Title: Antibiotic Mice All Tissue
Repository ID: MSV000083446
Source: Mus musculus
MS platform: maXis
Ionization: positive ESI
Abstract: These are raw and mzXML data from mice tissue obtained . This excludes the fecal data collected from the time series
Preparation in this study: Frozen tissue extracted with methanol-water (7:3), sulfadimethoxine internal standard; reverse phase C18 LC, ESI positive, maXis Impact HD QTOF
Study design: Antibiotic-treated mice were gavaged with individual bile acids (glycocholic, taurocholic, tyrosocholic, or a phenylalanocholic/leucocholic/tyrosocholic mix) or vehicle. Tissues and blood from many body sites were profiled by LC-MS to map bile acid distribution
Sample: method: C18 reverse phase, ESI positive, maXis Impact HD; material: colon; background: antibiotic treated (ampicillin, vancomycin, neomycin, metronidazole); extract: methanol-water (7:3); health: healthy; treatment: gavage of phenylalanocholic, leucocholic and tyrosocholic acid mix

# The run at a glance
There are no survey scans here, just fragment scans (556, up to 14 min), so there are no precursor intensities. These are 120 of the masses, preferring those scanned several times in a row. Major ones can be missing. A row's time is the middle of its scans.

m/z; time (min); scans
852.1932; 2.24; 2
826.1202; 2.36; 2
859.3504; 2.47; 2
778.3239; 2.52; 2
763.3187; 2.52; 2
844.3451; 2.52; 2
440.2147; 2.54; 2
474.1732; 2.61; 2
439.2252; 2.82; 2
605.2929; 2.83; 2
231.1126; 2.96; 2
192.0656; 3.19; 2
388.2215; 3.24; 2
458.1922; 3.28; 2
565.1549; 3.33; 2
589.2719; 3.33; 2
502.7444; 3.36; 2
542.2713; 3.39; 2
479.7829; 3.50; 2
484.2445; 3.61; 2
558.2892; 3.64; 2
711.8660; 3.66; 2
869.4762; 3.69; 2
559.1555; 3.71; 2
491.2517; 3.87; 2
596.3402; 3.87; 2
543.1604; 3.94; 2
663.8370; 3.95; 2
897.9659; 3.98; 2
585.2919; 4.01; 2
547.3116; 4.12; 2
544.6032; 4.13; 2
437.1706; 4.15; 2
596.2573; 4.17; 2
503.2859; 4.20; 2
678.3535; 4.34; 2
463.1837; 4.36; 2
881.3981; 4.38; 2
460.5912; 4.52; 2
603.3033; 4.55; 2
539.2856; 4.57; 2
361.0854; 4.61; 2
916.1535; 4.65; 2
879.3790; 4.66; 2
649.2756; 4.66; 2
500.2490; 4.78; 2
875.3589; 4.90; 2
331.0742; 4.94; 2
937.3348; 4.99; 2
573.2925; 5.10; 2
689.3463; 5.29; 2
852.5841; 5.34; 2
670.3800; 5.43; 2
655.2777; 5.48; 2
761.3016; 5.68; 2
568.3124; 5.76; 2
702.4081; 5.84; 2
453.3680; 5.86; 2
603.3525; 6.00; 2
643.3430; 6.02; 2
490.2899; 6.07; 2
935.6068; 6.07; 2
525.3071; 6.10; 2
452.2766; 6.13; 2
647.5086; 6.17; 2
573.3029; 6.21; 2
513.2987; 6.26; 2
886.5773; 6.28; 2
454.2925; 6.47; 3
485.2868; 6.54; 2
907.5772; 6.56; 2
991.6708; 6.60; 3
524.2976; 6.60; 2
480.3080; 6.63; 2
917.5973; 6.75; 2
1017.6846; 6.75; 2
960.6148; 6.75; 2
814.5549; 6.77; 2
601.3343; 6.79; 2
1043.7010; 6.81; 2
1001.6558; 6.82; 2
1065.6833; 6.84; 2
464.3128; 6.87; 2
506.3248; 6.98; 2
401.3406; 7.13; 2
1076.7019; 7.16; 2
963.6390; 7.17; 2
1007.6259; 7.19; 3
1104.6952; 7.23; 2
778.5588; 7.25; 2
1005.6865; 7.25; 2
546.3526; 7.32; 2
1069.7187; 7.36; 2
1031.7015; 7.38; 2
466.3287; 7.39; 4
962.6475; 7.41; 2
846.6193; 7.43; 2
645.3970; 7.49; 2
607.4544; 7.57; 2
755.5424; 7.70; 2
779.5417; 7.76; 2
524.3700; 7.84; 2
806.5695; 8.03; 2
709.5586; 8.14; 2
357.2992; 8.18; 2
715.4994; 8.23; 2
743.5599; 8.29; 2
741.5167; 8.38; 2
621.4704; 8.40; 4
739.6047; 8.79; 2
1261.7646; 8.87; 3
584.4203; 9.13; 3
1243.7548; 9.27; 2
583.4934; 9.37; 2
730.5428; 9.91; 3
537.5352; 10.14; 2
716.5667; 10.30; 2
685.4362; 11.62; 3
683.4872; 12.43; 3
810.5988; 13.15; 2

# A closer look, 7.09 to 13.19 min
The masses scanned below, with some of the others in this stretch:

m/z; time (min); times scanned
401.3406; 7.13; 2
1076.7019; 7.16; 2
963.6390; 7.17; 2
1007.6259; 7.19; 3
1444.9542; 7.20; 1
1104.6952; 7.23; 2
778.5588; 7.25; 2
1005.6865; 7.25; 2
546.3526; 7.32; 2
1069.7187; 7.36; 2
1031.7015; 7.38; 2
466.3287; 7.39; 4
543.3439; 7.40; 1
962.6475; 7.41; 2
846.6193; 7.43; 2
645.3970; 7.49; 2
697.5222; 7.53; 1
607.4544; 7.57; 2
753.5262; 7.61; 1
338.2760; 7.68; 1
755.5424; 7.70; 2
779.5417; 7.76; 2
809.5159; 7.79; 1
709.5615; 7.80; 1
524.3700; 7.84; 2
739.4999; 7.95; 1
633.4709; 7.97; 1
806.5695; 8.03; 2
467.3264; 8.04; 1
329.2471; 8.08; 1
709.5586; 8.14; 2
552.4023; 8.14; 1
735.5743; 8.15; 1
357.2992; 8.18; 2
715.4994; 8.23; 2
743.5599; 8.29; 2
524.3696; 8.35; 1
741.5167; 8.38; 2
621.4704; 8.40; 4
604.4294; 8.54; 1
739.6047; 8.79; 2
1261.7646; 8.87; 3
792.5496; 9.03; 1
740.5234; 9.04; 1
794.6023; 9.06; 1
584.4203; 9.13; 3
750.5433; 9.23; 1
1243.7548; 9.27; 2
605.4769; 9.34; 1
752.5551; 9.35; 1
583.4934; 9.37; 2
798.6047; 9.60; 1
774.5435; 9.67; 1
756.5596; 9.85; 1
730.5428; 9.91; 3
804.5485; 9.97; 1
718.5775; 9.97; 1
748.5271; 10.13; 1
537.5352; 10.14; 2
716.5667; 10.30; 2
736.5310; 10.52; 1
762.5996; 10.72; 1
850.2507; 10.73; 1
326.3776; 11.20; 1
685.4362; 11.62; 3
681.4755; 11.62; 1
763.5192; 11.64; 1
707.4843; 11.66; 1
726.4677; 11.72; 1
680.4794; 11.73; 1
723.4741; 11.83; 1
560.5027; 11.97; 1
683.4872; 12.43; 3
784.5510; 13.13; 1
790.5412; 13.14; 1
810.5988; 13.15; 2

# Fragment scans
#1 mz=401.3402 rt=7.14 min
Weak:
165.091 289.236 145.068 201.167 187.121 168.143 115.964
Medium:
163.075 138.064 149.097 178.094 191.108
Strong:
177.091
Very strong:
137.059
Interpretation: Ion formula probably C27H45O2+. This scan alone may not settle the call. (p = 0.81).
Assigned peaks: 137.059 C8H9O2+ | 163.075 C10H11O2+ | 165.091 C10H13O2+ | 177.091 C11H13O2+
Candidates for C27H44O2 [M+H]+, with the chance of each: 0.08 CC(C)=CCCC(C)CCCC(C)CCCC1(C)CCc2cc(O)cc(C)c2O1 | 0.03 CC(=CCCC(C)CCCC1(C)CCc2cc(O)cc(C)c2O1)CCCC(C)C | 0.89 none of these

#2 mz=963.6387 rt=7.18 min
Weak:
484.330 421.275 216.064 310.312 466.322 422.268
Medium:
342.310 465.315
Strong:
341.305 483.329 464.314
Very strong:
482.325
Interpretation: Ion formula C46H97N2O14P2+; adduct and structure open. (p = 0.95). Class: Glycerophospholipids.
Assigned peaks: 341.305 C21H41O3+ | 482.325 C30H44NO4+

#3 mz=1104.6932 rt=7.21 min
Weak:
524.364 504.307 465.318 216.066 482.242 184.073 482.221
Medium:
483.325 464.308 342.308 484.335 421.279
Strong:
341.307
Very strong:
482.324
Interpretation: A weak lead: LPC 20:4, C28H50NO7P, [2M+NH4]+. This ion alone may not settle the call. (p = 0.51).
Assigned peaks: 421.279 C21H41O8+

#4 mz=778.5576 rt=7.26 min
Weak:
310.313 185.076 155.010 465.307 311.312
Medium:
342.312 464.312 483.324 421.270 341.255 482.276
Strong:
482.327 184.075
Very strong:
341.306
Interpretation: C41H81NO10P+; most likely C41H80NO10P as [M+H]+. No structure assigned. (p = 0.80). Class: Glycerophospholipids.
Assigned peaks: 155.010 C3H8O5P+ | 184.075 C12H10NO+ | 341.306 C24H39N+• | 421.270 C21H42O6P+ | 464.312 C23H47NO6P+

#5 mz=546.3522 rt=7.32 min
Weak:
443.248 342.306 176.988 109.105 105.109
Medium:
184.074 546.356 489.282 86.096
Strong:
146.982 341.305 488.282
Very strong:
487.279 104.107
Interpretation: Lipid LPC 18:0 (C26H54NO7P, [M+Na]+), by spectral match. Branching and the place of the chain on the backbone are not determined. Class: lysophosphatidylcholine.
Assigned peaks: 86.096 C5H12N+ | 104.107 C5H14NO+ | 146.982 C2H5NaO4P+ | 341.305 C21H41O3+ | 487.279 C23H45NaO7P+ (loss of C3H9N) | 546.356 C26H54NNaO7P+ precursor

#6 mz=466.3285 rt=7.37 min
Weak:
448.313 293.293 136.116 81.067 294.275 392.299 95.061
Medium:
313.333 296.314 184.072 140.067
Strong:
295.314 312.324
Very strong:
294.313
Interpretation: Ion formula C23H49NO6P+; adduct and structure open. This scan alone may not settle the call.

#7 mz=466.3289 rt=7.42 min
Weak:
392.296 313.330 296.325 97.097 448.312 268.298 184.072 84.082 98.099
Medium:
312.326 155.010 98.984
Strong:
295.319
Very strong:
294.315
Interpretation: C23H49NO6P+; most likely C23H48NO6P as [M+H]+. No structure assigned. (p = 0.98). Class: Glycerophospholipids.
Assigned peaks: 98.984 H4O4P+ | 155.010 C3H8O5P+ | 294.315 C20H40N+ | 312.326 C20H42NO+
Candidates for C23H48NO6P [M+H]+, with the chance of each: 0.09 CCCCCCCCC=CCCCCCCCCNCCOP(=O)(O)OCC(O)CO (in silico) | 0.91 none of these

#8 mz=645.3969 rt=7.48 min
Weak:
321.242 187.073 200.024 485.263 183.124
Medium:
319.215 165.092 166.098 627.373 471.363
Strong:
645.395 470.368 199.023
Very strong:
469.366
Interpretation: C35H58NaO9+; most likely C35H58O9 as [M+Na]+. No structure assigned. (p = 0.92).
Assigned peaks: 187.073 C10H12NaO2+ | 199.023 C8H7O6+ | 321.242 C20H33O3+ | 471.363 C25H52NaO6+ | 645.395 C35H58NaO9+ precursor

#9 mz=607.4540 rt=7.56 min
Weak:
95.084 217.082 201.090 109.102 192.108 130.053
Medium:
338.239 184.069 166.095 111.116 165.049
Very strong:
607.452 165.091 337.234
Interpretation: Ion formula probably C34H64NaO7+.
Assigned peaks: 111.116 C8H15+ | 165.091 C10H13O2+ | 201.090 C13H13O2+ | 337.234 C18H34NaO4+ | 607.452 C34H64NaO7+ precursor

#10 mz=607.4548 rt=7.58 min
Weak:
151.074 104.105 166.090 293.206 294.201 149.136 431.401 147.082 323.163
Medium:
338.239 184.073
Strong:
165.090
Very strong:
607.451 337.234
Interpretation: Ion formula probably C34H64NaO7+.
Assigned peaks: 151.074 C9H11O2+ | 165.090 C10H13O2+ | 337.234 C18H34NaO4+ | 607.451 C34H64NaO7+ precursor

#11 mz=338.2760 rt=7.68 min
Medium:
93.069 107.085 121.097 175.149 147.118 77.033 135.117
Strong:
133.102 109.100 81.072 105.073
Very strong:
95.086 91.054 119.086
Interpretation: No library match. No confident formula. Low-mass fragments fit 121.097 C4H13N2O2+, 109.100 C8H13+, 91.054 C7H7+.

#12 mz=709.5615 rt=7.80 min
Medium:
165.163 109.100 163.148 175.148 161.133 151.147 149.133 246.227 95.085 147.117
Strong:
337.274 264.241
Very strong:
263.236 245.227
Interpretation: Ion formula C42H77O8+; adduct and structure open. (p = 1.00).
Assigned peaks: 95.085 C7H11+ | 147.117 C11H15+ | 151.147 C11H19+ | 163.148 C12H19+ | 165.163 C12H21+ | 175.148 C13H19+ | 245.227 C18H29+ | 263.236 C18H31O+ | 337.274 C21H37O3+

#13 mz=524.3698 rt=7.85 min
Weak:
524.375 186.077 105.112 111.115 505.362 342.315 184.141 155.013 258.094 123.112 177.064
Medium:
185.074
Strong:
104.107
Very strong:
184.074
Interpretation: Fragments are those of a lysophosphatidylcholine. Mass fits LPC 18:0, C26H54NO7P, as [M+H]+. The spectrum gives chain length, not branching or attachment site.
Assigned peaks: 104.107 C5H14NO+ | 524.375 C26H55NO7P+ precursor

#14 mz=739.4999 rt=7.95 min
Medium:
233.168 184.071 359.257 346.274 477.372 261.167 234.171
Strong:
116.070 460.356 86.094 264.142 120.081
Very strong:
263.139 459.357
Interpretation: C42H67N4O7+; most likely C42H66N4O7 as [M+H]+. No structure assigned. (p = 0.95). Class: Carboxylic acids and derivatives.
Assigned peaks: 116.070 C5H10NO2+ | 120.081 C8H10N+ | 184.071 C7H10N3O3+ | 263.139 C14H19N2O3+ | 346.274 C22H36NO2+ | 359.257 C23H35O3+ | 459.357 C28H47N2O3+ | 460.356 C32H46NO+ | 477.372 C33H49O2+

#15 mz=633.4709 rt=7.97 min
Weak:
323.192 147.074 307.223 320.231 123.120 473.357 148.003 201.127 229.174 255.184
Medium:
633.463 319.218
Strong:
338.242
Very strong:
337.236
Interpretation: Ion formula probably C36H66NaO7+. (p = 0.71).
Assigned peaks: 337.236 C20H33O4+ | 633.463 C36H66NaO7+ precursor
Candidates for C36H66O7 [M+Na]+, with the chance of each: 0.06 CCCCCC=CCC(O)C(O)CCCCCCCC(=O)OC(CCCCCCCC(=O)O)C(O)CC=CCCCCC (in silico) | 0.03 CCCCCC=CCC(O)C(O)CCCCCCCC(=O)OC(CC=CCCCCC)C(O)CCCCCCCC(=O)O (in silico) | 0.03 CCCCCCC(O)CC=CCCCCCCC(O)C(=O)OC(CCCCCCC=CCC(O)CCCCCC)C(=O)O (in silico) | 0.88 none of these

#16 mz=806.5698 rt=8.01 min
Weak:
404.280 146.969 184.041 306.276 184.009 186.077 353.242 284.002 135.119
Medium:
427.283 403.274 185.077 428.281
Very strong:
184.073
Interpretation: Lipid: PC 38:6 (C46H80NO8P, [M+H]+).
Assigned peaks: 184.073 C5H15NO4P+ | 427.283 C27H39O4+

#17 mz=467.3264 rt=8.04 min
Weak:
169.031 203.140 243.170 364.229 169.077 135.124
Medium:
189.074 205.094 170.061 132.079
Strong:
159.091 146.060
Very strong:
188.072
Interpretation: Ion formula C29H43N2O3+; adduct and structure open. This scan alone may not settle the call.

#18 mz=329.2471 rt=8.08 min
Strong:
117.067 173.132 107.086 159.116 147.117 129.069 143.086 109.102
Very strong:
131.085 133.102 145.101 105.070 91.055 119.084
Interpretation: Ion formula C22H33O2+; adduct and structure open. (p = 1.00).
Assigned peaks: 91.055 C7H7+ | 105.070 C8H9+ | 107.086 C8H11+ | 129.069 C10H9+ | 131.085 C10H11+ | 133.102 C10H13+ | 145.101 C11H13+ | 147.117 C11H15+ | 159.116 C12H15+ | 173.132 C13H17+

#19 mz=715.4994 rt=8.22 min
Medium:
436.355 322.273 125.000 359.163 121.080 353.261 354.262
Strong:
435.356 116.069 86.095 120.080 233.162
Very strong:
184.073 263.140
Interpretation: Ion formula probably C38H72N2O8P+. This scan alone may not settle the call. (p = 0.69).
Assigned peaks: 86.095 C5H12N+ | 120.080 C8H10N+ | 125.000 C2H6O4P+ | 184.073 C5H15NO4P+ | 263.140 C12H24O4P+ | 322.273 C20H36NO2+ | 354.262 C20H36NO4+ | 359.163 C24H23O3+ | 435.356 C26H47N2O3+ | 436.355 C23H51NO4P+

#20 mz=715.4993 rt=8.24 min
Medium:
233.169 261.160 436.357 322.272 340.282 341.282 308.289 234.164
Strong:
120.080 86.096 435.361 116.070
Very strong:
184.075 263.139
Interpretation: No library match. No confident formula. Low-mass fragments fit 116.070 C5H10NO2+, 86.096 C5H12N+.

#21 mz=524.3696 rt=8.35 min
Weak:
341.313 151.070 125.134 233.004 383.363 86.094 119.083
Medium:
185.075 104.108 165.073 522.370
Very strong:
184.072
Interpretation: Ion formula C26H55NO7P+; adduct and structure open. (p = 0.97). Class: Glycerophospholipids. This scan alone may not settle the call.
Assigned peaks: 184.072 C5H15NO4P+

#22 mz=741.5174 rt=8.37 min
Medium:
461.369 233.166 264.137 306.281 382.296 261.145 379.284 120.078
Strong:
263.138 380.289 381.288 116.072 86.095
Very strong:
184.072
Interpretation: C40H74N2O8P+; most likely C40H70NO8P as [M+NH4]+. No structure assigned. This scan alone may not settle the call. (p = 0.71).
Assigned peaks: 263.138 C14H19N2O3+ | 264.137 C18H18NO+ | 379.284 C23H39O4+

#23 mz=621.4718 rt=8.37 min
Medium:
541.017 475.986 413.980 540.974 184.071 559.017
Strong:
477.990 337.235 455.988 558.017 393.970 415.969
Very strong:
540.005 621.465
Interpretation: Ion formula probably C35H66NaO7+. This scan alone may not settle the call. Much of the strong signal is not assigned to this ion.

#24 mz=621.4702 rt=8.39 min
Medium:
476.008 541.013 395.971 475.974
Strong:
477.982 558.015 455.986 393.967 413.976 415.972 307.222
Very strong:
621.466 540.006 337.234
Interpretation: Ion formula probably C35H66NaO7+. This scan alone may not settle the call. Much of the strong signal is not assigned to this ion.

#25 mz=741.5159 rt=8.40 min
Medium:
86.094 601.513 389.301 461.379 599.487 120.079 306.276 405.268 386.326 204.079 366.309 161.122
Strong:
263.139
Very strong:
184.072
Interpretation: Ion formula probably C40H74N2O8P+. (p = 0.69).
Assigned peaks: 184.072 C5H15NO4P+ | 204.079 C15H10N+ | 386.326 C22H44NO4+ | 389.301 C20H41N2O5+

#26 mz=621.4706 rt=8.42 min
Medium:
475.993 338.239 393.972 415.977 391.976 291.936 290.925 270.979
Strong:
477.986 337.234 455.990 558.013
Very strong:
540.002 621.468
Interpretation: Ion formula probably C35H66NaO7+. This scan alone may not settle the call. Much of the strong signal is not assigned to this ion.

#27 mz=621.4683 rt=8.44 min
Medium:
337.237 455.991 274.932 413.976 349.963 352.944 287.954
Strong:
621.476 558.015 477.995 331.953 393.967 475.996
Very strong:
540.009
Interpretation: Ion formula probably C35H66NaO7+. This scan alone may not settle the call. Much of the strong signal is not assigned to this ion.

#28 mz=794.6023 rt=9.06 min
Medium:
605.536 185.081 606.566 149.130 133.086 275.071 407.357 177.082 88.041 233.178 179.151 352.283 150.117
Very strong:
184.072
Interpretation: ether phosphatidylcholine; PC O-38:5; C46H84NO7P; [M+H]+.
Assigned peaks: 184.072 C5H15NO4P+ | 185.081 C9H13O4+ | 352.283 C21H38NO3+ | 605.536 C38H71NO4+•

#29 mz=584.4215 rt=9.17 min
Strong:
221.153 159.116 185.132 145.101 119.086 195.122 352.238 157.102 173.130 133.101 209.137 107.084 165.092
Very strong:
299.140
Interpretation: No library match. No confident formula. Low-mass fragments fit 159.116 C12H15+, 145.101 C11H13+, 133.101 C10H13+, 119.086 C9H11+.

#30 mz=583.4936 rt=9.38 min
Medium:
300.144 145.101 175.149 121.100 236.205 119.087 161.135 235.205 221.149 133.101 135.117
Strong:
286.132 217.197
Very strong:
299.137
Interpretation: Ion formula probably C35H67O6+. This ion alone may not settle the call. Much of the strong signal is not assigned to this ion.

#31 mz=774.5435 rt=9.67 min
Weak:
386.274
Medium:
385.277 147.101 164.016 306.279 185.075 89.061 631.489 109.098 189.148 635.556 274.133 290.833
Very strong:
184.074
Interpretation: Ion formula probably C45H77NO7P+.

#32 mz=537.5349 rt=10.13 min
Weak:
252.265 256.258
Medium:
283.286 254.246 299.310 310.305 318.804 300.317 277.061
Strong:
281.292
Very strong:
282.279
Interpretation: C34H69N2O2+; most likely C34H68N2O2 as [M+H]+. No structure assigned. This scan alone may not settle the call. (p = 0.93).
Assigned peaks: 282.279 C18H36NO+
Candidates for C34H68N2O2 [M+H]+, with the chance of each: 0.45 N-[2-(hexadecanoylamino)ethyl]hexadecanamide, CCCCCCCCCCCCCCCC(=O)NCCNC(=O)CCCCCCCCCCCCCCC | 0.55 none of these

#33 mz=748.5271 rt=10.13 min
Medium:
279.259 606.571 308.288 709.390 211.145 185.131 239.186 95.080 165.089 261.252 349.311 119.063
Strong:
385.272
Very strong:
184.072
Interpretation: Ion formula probably C43H75NO7P+. (p = 0.81). Class: Glycerophospholipids.
Assigned peaks: 211.145 C9H24O3P+ | 349.311 C23H41O2+

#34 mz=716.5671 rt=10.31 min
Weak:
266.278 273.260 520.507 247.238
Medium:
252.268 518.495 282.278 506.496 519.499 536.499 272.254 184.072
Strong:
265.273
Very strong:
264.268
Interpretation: Likely the lipid HexCer 34:1;O3 (C40H77NO9, [M+H]+). This scan alone may not settle the call. (p = 0.87).
Assigned peaks: 252.268 C17H34N+ | 264.268 C18H34N+ | 282.278 C18H36NO+

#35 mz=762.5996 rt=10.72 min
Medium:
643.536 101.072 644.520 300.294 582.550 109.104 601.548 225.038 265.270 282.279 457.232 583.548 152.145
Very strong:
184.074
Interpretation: Lipid PC 34:0 (C42H84NO8P, [M+H]+); chains and positions are not fixed. (p = 0.94).
Assigned peaks: 282.279 C18H36NO+

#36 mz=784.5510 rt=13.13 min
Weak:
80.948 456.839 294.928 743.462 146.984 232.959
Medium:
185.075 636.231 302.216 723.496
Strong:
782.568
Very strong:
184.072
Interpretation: Ion formula probably C43H79NO9P+.
Assigned peaks: 146.984 C4H4O4P+ | 184.072 C5H15NO4P+ | 723.496 C41H72O8P+ (loss of C2H7NO)

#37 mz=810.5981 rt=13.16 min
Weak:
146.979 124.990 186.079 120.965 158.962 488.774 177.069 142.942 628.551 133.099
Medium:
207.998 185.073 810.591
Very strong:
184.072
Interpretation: C46H85NO8P+; most likely C46H84NO8P as [M+H]+. No structure assigned. (p = 0.92).
Assigned peaks: 184.072 C5H15NO4P+ | 810.591 C46H85NO8P+ precursor

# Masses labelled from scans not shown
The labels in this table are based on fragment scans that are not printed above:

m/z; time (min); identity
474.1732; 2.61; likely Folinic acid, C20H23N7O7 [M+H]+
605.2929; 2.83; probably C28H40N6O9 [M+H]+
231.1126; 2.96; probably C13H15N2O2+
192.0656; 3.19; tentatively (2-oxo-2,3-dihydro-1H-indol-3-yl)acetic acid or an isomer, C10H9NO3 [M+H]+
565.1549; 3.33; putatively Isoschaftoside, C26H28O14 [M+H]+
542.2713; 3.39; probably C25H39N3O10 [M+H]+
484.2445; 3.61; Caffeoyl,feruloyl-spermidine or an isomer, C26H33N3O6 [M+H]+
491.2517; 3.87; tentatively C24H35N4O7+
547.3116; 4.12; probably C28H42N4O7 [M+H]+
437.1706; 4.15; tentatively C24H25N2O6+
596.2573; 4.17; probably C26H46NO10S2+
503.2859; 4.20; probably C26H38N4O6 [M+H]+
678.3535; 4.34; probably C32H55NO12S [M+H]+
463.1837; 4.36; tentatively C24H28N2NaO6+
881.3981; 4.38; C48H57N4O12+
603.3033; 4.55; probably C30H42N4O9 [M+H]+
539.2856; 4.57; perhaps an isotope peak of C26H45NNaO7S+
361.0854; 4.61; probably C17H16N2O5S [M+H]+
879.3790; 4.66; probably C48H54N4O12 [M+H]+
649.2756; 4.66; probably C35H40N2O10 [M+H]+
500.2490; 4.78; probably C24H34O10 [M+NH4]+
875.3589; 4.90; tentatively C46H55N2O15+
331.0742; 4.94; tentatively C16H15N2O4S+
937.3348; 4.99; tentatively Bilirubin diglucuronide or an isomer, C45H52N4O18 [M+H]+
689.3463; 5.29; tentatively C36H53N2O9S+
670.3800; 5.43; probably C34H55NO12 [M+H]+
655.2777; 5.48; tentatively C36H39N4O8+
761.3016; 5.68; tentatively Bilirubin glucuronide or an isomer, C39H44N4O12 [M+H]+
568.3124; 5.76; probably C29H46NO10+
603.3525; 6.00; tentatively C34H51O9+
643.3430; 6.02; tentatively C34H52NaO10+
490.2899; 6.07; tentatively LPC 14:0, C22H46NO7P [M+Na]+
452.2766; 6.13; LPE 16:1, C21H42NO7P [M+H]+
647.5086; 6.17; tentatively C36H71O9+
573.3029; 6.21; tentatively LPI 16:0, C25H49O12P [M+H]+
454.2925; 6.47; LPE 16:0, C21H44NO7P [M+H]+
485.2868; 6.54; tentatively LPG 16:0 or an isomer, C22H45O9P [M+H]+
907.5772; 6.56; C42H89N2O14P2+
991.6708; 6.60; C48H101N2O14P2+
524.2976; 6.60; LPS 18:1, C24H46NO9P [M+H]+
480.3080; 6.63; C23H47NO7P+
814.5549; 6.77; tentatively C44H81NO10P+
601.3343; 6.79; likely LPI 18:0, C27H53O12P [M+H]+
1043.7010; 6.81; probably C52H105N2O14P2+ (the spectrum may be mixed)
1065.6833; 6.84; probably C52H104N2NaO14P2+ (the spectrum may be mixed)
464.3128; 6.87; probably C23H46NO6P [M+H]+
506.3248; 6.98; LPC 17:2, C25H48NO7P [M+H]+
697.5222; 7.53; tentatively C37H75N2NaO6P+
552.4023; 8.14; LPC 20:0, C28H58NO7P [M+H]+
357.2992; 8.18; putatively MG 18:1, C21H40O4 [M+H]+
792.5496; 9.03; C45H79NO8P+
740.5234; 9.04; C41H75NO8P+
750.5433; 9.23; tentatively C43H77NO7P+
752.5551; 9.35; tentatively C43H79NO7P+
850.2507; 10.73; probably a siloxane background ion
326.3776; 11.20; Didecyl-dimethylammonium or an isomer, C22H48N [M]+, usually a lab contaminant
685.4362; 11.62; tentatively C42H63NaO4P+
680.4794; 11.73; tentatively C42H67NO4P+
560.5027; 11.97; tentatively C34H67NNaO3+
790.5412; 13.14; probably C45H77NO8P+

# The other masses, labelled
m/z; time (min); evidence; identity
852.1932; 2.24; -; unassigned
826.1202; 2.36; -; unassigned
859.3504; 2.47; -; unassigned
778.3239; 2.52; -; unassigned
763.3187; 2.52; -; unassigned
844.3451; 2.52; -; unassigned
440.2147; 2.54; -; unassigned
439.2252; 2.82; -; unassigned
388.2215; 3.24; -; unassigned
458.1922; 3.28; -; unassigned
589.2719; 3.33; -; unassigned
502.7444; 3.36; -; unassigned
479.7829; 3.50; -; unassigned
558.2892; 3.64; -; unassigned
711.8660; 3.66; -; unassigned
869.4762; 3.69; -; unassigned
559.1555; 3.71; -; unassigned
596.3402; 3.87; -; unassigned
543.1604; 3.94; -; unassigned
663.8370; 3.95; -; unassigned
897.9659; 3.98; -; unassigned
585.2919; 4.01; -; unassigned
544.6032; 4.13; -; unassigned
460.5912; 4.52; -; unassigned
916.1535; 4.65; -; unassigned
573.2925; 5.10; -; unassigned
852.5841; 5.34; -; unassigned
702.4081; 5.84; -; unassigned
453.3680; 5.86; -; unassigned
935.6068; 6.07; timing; probably [2M+H]+ of the molecule that gives 490.2899 (tentatively LPC 14:0)
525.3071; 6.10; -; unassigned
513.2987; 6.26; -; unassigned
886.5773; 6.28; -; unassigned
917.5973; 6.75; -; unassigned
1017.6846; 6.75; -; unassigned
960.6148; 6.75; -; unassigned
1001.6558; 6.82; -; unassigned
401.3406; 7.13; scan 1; tentatively C27H45O2+
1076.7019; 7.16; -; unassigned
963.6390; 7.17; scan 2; C46H97N2O14P2+
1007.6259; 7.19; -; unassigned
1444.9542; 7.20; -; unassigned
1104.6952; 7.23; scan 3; tentatively LPC 20:4, C28H50NO7P [2M+NH4]+
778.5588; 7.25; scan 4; probably C41H80NO10P [M+H]+
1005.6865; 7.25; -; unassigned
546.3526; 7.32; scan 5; putatively LPC 18:0, C26H54NO7P [M+Na]+
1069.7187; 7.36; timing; probably [2M+Na]+ of the molecule that gives 546.3526 (putatively LPC 18:0)
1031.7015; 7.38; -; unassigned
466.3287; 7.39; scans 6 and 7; probably C23H48NO6P [M+H]+
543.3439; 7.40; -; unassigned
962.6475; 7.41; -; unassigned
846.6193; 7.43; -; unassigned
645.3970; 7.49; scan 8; probably C35H58O9 [M+Na]+
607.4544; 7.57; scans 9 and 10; tentatively C34H64NaO7+
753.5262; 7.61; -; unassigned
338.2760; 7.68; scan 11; unassigned
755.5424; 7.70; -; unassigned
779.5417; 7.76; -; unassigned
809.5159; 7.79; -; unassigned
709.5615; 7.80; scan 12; C42H77O8+
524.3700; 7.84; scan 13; LPC 18:0, C26H54NO7P [M+H]+
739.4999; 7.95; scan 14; probably C42H66N4O7 [M+H]+
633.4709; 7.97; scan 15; tentatively C36H66NaO7+
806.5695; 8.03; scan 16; PC 38:6, C46H80NO8P [M+H]+
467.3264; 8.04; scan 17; probably C29H43N2O3+
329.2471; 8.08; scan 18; C22H33O2+
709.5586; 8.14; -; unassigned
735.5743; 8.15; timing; probably [2M+Na]+ of the molecule that gives 357.2992 (putatively MG 18:1)
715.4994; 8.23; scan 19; tentatively C38H72N2O8P+
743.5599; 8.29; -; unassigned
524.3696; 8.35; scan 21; probably C26H55NO7P+
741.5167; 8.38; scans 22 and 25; probably C40H70NO8P [M+NH4]+
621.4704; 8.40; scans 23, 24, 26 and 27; tentatively C35H66NaO7+ (the spectrum may be mixed)
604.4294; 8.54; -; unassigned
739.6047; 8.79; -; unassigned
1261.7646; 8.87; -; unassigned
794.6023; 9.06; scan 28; PC O-38:5, C46H84NO7P [M+H]+
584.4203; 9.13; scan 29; unassigned
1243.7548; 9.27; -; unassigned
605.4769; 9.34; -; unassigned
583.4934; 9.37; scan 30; tentatively C35H67O6+ (the spectrum may be mixed)
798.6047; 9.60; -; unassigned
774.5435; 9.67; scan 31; tentatively C45H77NO7P+
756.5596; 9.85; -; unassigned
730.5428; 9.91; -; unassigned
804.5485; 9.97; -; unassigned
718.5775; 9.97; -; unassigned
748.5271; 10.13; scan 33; tentatively C43H75NO7P+
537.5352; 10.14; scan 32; probably C34H68N2O2 [M+H]+
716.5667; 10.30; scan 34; likely HexCer 34:1;O3, C40H77NO9 [M+H]+
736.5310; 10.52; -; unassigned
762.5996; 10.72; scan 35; PC 34:0, C42H84NO8P [M+H]+
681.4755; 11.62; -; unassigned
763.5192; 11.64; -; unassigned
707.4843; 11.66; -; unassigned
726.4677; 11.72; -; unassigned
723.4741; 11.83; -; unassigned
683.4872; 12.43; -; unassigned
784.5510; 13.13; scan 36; tentatively C43H79NO9P+
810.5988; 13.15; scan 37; probably C46H84NO8P [M+H]+

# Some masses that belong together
- At 6.07 min, 2 masses probably come from one molecule, tentatively LPC 14:0 (C22H46NO7P): 490.2899 [M+Na]+ and 935.6068 [2M+H]+.
- At 7.32 min, 2 masses probably come from one molecule, putatively LPC 18:0 (C26H54NO7P): 546.3526 [M+Na]+ and 1069.7187 [2M+Na]+.
- At 8.18 min, 2 masses probably come from one molecule, putatively MG 18:1 (C21H40O4): 357.2992 [M+H]+ and 735.5743 [2M+Na]+.